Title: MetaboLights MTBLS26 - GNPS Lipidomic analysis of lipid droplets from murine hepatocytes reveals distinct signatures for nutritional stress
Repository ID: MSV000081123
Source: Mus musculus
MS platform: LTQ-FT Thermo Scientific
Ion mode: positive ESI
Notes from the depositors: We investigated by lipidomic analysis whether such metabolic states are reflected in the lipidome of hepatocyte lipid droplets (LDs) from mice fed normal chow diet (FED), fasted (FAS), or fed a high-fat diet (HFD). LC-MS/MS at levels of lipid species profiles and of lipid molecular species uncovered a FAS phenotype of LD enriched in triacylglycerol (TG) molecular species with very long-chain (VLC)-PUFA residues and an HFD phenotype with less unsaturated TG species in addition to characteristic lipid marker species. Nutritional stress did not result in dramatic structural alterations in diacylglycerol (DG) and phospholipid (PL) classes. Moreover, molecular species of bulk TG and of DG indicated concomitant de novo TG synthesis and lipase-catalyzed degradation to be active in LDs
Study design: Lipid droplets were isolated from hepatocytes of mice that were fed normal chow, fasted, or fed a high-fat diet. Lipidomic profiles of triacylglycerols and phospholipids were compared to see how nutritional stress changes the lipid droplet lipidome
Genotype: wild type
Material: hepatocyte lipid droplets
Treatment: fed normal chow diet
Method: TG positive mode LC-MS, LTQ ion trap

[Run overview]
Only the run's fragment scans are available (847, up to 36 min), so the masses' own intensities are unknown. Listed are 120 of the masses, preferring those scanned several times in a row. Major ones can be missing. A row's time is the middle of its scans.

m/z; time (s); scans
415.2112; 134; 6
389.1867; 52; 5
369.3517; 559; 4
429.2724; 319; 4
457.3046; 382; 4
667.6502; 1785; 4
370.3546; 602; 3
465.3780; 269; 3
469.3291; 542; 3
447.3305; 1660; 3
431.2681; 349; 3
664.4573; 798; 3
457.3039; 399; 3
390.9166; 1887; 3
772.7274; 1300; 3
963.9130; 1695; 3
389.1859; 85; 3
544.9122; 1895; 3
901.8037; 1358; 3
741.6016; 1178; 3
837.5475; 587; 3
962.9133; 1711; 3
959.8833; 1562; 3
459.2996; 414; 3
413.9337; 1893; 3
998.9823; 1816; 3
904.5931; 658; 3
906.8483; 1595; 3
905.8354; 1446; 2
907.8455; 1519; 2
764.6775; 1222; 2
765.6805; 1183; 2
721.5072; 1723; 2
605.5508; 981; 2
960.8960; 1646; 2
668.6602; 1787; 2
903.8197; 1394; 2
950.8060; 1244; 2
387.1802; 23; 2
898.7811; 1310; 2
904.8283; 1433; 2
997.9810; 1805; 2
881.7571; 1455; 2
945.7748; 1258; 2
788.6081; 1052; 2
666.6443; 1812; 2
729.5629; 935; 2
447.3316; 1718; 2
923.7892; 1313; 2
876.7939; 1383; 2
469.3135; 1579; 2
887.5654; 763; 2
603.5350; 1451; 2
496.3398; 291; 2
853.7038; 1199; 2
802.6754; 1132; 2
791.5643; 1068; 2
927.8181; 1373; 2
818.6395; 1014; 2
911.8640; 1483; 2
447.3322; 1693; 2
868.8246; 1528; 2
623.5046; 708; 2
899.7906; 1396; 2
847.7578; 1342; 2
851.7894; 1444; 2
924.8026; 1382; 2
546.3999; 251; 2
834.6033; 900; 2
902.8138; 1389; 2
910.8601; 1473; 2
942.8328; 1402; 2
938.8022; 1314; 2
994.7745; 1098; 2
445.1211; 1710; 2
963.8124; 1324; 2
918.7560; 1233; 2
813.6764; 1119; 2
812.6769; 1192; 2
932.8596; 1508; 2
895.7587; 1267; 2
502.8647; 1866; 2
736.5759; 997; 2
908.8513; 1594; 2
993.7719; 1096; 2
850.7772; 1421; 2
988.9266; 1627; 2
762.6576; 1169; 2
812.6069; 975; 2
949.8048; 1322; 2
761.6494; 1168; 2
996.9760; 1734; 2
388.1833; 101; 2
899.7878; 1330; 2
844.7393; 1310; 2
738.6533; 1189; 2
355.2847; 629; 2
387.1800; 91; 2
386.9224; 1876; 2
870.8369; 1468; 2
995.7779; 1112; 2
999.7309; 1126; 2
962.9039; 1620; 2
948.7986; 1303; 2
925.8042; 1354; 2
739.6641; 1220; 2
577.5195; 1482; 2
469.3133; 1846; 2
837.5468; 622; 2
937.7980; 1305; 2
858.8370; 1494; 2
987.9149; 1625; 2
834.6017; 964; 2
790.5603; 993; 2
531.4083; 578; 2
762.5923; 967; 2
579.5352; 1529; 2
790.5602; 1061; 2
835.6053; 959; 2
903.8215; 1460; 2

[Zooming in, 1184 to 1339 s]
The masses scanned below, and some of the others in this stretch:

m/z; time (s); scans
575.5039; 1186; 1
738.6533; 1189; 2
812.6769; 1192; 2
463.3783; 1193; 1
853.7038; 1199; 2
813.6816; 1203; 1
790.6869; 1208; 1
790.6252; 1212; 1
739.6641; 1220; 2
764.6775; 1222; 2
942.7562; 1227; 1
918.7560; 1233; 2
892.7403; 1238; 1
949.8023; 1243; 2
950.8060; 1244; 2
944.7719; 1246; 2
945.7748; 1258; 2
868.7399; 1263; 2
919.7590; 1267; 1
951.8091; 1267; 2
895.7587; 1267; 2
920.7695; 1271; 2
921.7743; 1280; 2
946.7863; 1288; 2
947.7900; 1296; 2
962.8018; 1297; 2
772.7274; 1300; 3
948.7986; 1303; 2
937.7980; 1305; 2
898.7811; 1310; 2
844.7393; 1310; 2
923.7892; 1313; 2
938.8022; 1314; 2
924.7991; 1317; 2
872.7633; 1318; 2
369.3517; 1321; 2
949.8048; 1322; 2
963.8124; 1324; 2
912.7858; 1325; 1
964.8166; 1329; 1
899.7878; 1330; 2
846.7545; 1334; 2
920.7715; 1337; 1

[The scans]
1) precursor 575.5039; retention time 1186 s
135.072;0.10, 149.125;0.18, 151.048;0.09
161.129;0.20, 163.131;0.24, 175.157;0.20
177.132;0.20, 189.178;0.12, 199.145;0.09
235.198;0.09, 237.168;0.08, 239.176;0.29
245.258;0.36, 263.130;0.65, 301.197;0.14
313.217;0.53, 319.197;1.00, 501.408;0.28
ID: Best ion formula, uncertain: C37H67O4+. Some main peaks are unassigned, so the spectrum may be mixed.

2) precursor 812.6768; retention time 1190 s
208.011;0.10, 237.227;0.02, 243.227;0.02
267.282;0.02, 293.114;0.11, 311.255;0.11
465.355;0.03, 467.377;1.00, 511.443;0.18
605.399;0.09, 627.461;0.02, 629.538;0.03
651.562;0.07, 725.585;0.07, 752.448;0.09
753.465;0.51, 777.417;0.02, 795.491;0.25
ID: Best ion formula, uncertain: C51H90NO6+. (p = 0.74).
Peak assignments:
293.114: C19H17O3+
311.255: C19H35O3+

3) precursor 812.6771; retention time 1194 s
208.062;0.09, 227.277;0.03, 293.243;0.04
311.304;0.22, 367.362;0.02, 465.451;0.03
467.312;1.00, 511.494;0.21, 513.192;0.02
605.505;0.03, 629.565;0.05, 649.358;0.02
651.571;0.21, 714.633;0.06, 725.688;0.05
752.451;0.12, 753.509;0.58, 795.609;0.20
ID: Best ion formula, uncertain: C51H90NO6+. A better scan would help confirm this. Some main peaks are unassigned, so the spectrum may be mixed.

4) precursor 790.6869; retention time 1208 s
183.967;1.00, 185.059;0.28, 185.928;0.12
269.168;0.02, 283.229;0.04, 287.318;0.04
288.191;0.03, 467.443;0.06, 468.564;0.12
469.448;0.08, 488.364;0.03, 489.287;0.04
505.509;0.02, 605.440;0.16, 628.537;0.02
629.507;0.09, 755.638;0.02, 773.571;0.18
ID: Best ion formula, uncertain: C49H92NO6+. A better scan would help confirm this. Some main peaks are unassigned, so the spectrum may be mixed.

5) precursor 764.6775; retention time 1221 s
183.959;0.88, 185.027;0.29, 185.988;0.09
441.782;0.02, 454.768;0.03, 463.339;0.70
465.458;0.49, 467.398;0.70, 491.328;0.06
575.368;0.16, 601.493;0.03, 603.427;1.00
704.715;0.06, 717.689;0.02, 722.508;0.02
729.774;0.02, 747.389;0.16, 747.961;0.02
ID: Best ion formula, uncertain: C47H90NO6+. A better scan would help confirm this. Some main peaks are unassigned, so the spectrum may be mixed.

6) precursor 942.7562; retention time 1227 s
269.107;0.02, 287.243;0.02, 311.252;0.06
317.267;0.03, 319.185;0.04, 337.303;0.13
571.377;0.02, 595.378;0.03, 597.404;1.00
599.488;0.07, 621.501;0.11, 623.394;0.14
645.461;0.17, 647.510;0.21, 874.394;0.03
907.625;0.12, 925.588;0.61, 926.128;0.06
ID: Best ion formula, uncertain: C61H100NO6+. (p = 0.81). Likely class: Glycerolipids.
Peak assignments:
621.501: C45H65O+

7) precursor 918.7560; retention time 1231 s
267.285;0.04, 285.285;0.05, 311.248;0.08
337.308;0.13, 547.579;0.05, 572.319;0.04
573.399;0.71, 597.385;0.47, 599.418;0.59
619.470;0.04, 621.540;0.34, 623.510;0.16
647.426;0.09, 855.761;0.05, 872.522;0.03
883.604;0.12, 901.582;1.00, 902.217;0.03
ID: Best ion formula, uncertain: C59H100NO6+. (p = 0.74).
Peak assignments:
337.308: C22H41O2+
547.579: C38H75O+
621.540: C39H73O5+

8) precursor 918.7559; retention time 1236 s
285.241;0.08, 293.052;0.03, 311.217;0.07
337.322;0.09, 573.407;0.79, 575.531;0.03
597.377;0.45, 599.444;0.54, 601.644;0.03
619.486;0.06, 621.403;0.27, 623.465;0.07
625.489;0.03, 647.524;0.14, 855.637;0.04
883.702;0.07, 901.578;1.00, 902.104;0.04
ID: Best ion formula, uncertain: C59H100NO6+. Some main peaks are unassigned, so the spectrum may be mixed.

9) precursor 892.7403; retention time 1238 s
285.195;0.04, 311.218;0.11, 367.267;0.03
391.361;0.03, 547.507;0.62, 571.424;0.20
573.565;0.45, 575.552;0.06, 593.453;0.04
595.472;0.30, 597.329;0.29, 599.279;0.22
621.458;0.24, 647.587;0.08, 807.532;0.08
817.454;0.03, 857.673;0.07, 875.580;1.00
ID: Best ion formula, uncertain: C57H98NO6+. Some main peaks are unassigned, so the spectrum may be mixed.

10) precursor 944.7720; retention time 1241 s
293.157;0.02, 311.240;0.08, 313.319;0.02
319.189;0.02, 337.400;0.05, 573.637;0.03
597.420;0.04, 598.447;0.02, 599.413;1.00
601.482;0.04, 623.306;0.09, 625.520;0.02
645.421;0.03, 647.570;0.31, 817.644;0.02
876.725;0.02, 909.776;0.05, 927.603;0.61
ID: Best ion formula, uncertain: C61H102NO6+. A better scan would help confirm this. (p = 0.72).
Peak assignments:
311.240: C22H31O+
597.420: C37H57O6+
601.482: C38H65O5+
647.570: C45H75O2+

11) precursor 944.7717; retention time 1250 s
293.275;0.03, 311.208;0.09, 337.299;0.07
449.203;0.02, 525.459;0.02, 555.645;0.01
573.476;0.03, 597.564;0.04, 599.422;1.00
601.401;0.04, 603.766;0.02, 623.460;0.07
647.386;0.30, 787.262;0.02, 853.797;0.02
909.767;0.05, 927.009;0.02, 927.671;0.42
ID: Best ion formula, uncertain: C61H102NO6+. A better scan would help confirm this. (p = 0.88)

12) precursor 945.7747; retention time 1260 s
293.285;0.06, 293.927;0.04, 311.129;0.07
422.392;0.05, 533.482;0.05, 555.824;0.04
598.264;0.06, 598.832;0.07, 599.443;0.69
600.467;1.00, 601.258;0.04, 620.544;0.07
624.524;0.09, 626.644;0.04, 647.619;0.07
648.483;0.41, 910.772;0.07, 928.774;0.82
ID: Best ion formula, uncertain: C61H102NO6+. What was isolated is the M+1 isotope of that ion. (p = 0.64)

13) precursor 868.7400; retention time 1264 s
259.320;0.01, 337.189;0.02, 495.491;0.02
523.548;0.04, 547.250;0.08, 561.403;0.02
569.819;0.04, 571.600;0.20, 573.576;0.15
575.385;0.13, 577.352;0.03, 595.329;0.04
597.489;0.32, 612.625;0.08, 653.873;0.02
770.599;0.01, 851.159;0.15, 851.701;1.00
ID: Best ion formula, uncertain: C55H98NO6+.

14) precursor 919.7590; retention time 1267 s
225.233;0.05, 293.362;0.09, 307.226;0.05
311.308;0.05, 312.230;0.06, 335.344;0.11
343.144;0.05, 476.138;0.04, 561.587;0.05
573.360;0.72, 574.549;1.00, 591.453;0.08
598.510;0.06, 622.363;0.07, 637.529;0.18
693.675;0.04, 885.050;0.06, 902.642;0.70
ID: Best ion formula, uncertain: C59H100NO6+. What was isolated is the M+1 isotope of that ion.

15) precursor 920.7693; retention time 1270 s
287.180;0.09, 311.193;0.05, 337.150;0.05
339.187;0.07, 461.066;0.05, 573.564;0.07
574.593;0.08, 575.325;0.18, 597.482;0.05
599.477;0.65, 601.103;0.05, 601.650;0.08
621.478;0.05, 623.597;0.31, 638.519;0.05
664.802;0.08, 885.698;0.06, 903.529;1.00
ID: Best ion formula, uncertain: C59H102NO6+. Some main peaks are unassigned, so the spectrum may be mixed.

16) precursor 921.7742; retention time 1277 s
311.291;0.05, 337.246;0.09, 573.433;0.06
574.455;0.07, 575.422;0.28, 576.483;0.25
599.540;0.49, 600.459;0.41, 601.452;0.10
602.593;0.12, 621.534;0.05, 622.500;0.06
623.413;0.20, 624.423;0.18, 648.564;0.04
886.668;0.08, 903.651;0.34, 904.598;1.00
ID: Best ion formula, uncertain: C59H102NO6+. What was isolated is the M+1 isotope of that ion. (p = 0.65)

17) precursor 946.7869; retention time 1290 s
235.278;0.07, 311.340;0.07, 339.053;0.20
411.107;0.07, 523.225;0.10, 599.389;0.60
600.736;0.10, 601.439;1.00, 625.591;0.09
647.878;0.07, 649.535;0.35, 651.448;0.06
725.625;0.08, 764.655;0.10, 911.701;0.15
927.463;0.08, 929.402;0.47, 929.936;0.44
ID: Best ion formula, uncertain: C61H104NO6+. Some main peaks are unassigned, so the spectrum may be mixed.

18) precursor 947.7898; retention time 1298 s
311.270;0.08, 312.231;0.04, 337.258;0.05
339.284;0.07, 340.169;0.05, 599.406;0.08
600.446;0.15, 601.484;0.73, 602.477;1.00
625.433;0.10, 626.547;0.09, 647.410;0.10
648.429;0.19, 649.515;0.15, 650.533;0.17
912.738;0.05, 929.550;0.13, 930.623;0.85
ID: Best ion formula, uncertain: C61H104NO6+. What was isolated is the M+1 isotope of that ion. (p = 0.64)

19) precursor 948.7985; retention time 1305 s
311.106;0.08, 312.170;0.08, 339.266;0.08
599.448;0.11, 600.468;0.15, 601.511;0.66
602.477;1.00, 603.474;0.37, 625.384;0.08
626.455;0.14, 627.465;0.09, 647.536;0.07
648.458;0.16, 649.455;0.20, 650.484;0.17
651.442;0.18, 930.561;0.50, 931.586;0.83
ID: Best ion formula, uncertain: C61H106NO6+. (p = 0.74).
Peak assignments:
311.106: C22H15O2+
339.266: C24H35O+
600.468: C37H62NO5+
602.477: C37H64NO5+
603.474: C41H63O3+
627.465: C39H63O6+
647.536: C44H71O3+
650.484: C41H64NO5+

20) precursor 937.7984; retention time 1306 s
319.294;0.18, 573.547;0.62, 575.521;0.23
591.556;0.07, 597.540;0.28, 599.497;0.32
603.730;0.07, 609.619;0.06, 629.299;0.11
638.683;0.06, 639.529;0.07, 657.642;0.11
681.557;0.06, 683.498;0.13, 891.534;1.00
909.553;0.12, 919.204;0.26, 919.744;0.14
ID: Best ion formula, uncertain: C59H105N2O6+. This ion alone may not settle the call. (p = 0.64).
Peak assignments:
319.294: C17H39N2O3+
573.547: C35H73O5+
591.556: C41H71N2+
599.497: C34H67N2O6+
609.619: C40H81O3+
638.683: C42H88NO2+
657.642: C41H85O5+
681.557: C43H73N2O4+
683.498: C41H67N2O6+

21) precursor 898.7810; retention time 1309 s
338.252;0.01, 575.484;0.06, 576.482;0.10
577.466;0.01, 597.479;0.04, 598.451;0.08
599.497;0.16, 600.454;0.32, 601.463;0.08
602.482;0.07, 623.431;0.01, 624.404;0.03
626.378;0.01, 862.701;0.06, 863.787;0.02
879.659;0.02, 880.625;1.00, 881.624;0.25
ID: Best ion formula, uncertain: C57H104NO6+. Some main peaks are unassigned, so the spectrum may be mixed.

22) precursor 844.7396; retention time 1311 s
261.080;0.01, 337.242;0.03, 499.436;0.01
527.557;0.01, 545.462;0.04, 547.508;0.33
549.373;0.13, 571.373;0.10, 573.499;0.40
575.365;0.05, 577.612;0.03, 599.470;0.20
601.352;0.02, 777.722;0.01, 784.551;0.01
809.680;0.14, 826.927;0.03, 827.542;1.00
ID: Best ion formula, uncertain: C53H98NO6+. Some main peaks are unassigned, so the spectrum may be mixed.

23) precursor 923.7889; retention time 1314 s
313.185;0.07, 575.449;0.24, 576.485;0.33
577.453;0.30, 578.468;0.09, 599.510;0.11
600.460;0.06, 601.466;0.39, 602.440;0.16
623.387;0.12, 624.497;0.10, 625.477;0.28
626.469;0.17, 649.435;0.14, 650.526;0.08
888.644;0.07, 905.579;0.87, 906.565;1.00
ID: Best ion formula, uncertain: C59H104NO6+. What was isolated is the M+1 isotope of that ion.

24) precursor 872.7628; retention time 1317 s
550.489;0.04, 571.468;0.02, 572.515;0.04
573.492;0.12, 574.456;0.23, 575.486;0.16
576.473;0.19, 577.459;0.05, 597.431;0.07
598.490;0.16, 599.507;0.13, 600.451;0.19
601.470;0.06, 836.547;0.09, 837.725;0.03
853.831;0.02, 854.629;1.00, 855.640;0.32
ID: Best ion formula, uncertain: C55H102NO6+. Some main peaks are unassigned, so the spectrum may be mixed.

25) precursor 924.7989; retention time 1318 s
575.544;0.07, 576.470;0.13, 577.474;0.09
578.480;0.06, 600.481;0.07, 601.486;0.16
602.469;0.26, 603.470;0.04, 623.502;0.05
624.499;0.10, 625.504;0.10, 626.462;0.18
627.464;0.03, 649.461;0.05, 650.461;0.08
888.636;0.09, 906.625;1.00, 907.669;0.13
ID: Best ion formula, uncertain: C59H106NO6+. Some main peaks are unassigned, so the spectrum may be mixed.

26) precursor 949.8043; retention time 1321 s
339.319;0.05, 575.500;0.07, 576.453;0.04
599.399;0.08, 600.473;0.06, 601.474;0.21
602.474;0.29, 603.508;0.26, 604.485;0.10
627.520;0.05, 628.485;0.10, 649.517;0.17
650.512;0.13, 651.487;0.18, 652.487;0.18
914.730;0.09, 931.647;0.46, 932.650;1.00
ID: Best ion formula, uncertain: C61H106NO6+. What was isolated is the M+1 isotope of that ion.

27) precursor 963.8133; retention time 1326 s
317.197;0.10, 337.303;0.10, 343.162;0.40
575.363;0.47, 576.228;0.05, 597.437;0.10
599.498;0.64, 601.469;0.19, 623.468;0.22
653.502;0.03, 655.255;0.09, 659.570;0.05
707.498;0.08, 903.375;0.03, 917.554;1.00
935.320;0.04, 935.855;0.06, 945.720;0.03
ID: Best ion formula, uncertain: C61H107N2O6+. This ion alone may not settle the call. (p = 0.68).
Peak assignments:
317.197: C16H29O6+
343.162: C19H23N2O4+
623.468: C40H63O5+

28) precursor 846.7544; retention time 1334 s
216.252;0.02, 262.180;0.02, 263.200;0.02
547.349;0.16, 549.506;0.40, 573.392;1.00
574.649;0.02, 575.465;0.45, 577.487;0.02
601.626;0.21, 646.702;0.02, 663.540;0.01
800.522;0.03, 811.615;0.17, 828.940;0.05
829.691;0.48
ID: Best ion formula, uncertain: C53H100NO6+. A better scan would help confirm this. Some main peaks are unassigned, so the spectrum may be mixed.

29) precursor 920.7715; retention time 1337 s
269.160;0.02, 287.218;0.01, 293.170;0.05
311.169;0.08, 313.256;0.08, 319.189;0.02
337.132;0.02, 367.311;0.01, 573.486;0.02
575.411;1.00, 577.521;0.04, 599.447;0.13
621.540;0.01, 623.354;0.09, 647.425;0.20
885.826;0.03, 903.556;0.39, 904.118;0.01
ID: Best ion formula, uncertain: C59H102NO6+. Some main peaks are unassigned, so the spectrum may be mixed.

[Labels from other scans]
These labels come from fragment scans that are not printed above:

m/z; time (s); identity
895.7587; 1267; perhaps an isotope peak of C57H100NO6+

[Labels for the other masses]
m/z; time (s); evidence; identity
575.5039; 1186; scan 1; tentatively C37H67O4+ (the spectrum may be mixed)
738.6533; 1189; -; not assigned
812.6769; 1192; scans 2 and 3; tentatively C51H90NO6+
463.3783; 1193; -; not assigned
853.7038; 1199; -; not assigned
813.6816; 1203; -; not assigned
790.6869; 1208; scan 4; tentatively C49H92NO6+ (the spectrum may be mixed)
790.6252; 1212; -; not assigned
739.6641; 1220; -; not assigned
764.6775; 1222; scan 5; tentatively C47H90NO6+ (the spectrum may be mixed)
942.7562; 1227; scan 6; tentatively C61H100NO6+
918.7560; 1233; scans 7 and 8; tentatively C59H100NO6+
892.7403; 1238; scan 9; tentatively C57H98NO6+ (the spectrum may be mixed)
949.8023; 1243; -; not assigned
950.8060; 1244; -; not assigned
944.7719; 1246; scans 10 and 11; tentatively C61H102NO6+
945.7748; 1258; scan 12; perhaps an isotope peak of C61H102NO6+
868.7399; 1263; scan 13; tentatively C55H98NO6+
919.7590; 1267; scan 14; perhaps an isotope peak of C59H100NO6+
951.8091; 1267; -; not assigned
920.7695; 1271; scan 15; tentatively C59H102NO6+ (the spectrum may be mixed)
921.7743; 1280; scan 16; perhaps an isotope peak of C59H102NO6+
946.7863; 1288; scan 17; tentatively C61H104NO6+ (the spectrum may be mixed)
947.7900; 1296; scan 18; perhaps an isotope peak of C61H104NO6+
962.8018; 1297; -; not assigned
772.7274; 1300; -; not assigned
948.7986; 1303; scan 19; tentatively C61H106NO6+
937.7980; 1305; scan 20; tentatively C59H105N2O6+
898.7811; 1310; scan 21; tentatively C57H104NO6+ (the spectrum may be mixed)
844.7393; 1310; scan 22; tentatively C53H98NO6+ (the spectrum may be mixed)
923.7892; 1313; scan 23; perhaps an isotope peak of C59H104NO6+
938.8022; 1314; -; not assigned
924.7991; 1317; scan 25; tentatively C59H106NO6+ (the spectrum may be mixed)
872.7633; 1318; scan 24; tentatively C55H102NO6+ (the spectrum may be mixed)
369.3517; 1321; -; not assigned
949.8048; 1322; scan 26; perhaps an isotope peak of C61H106NO6+
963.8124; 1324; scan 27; tentatively C61H107N2O6+
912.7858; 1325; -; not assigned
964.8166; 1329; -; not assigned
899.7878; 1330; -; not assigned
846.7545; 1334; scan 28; tentatively C53H100NO6+ (the spectrum may be mixed)
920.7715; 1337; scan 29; tentatively C59H102NO6+ (the spectrum may be mixed)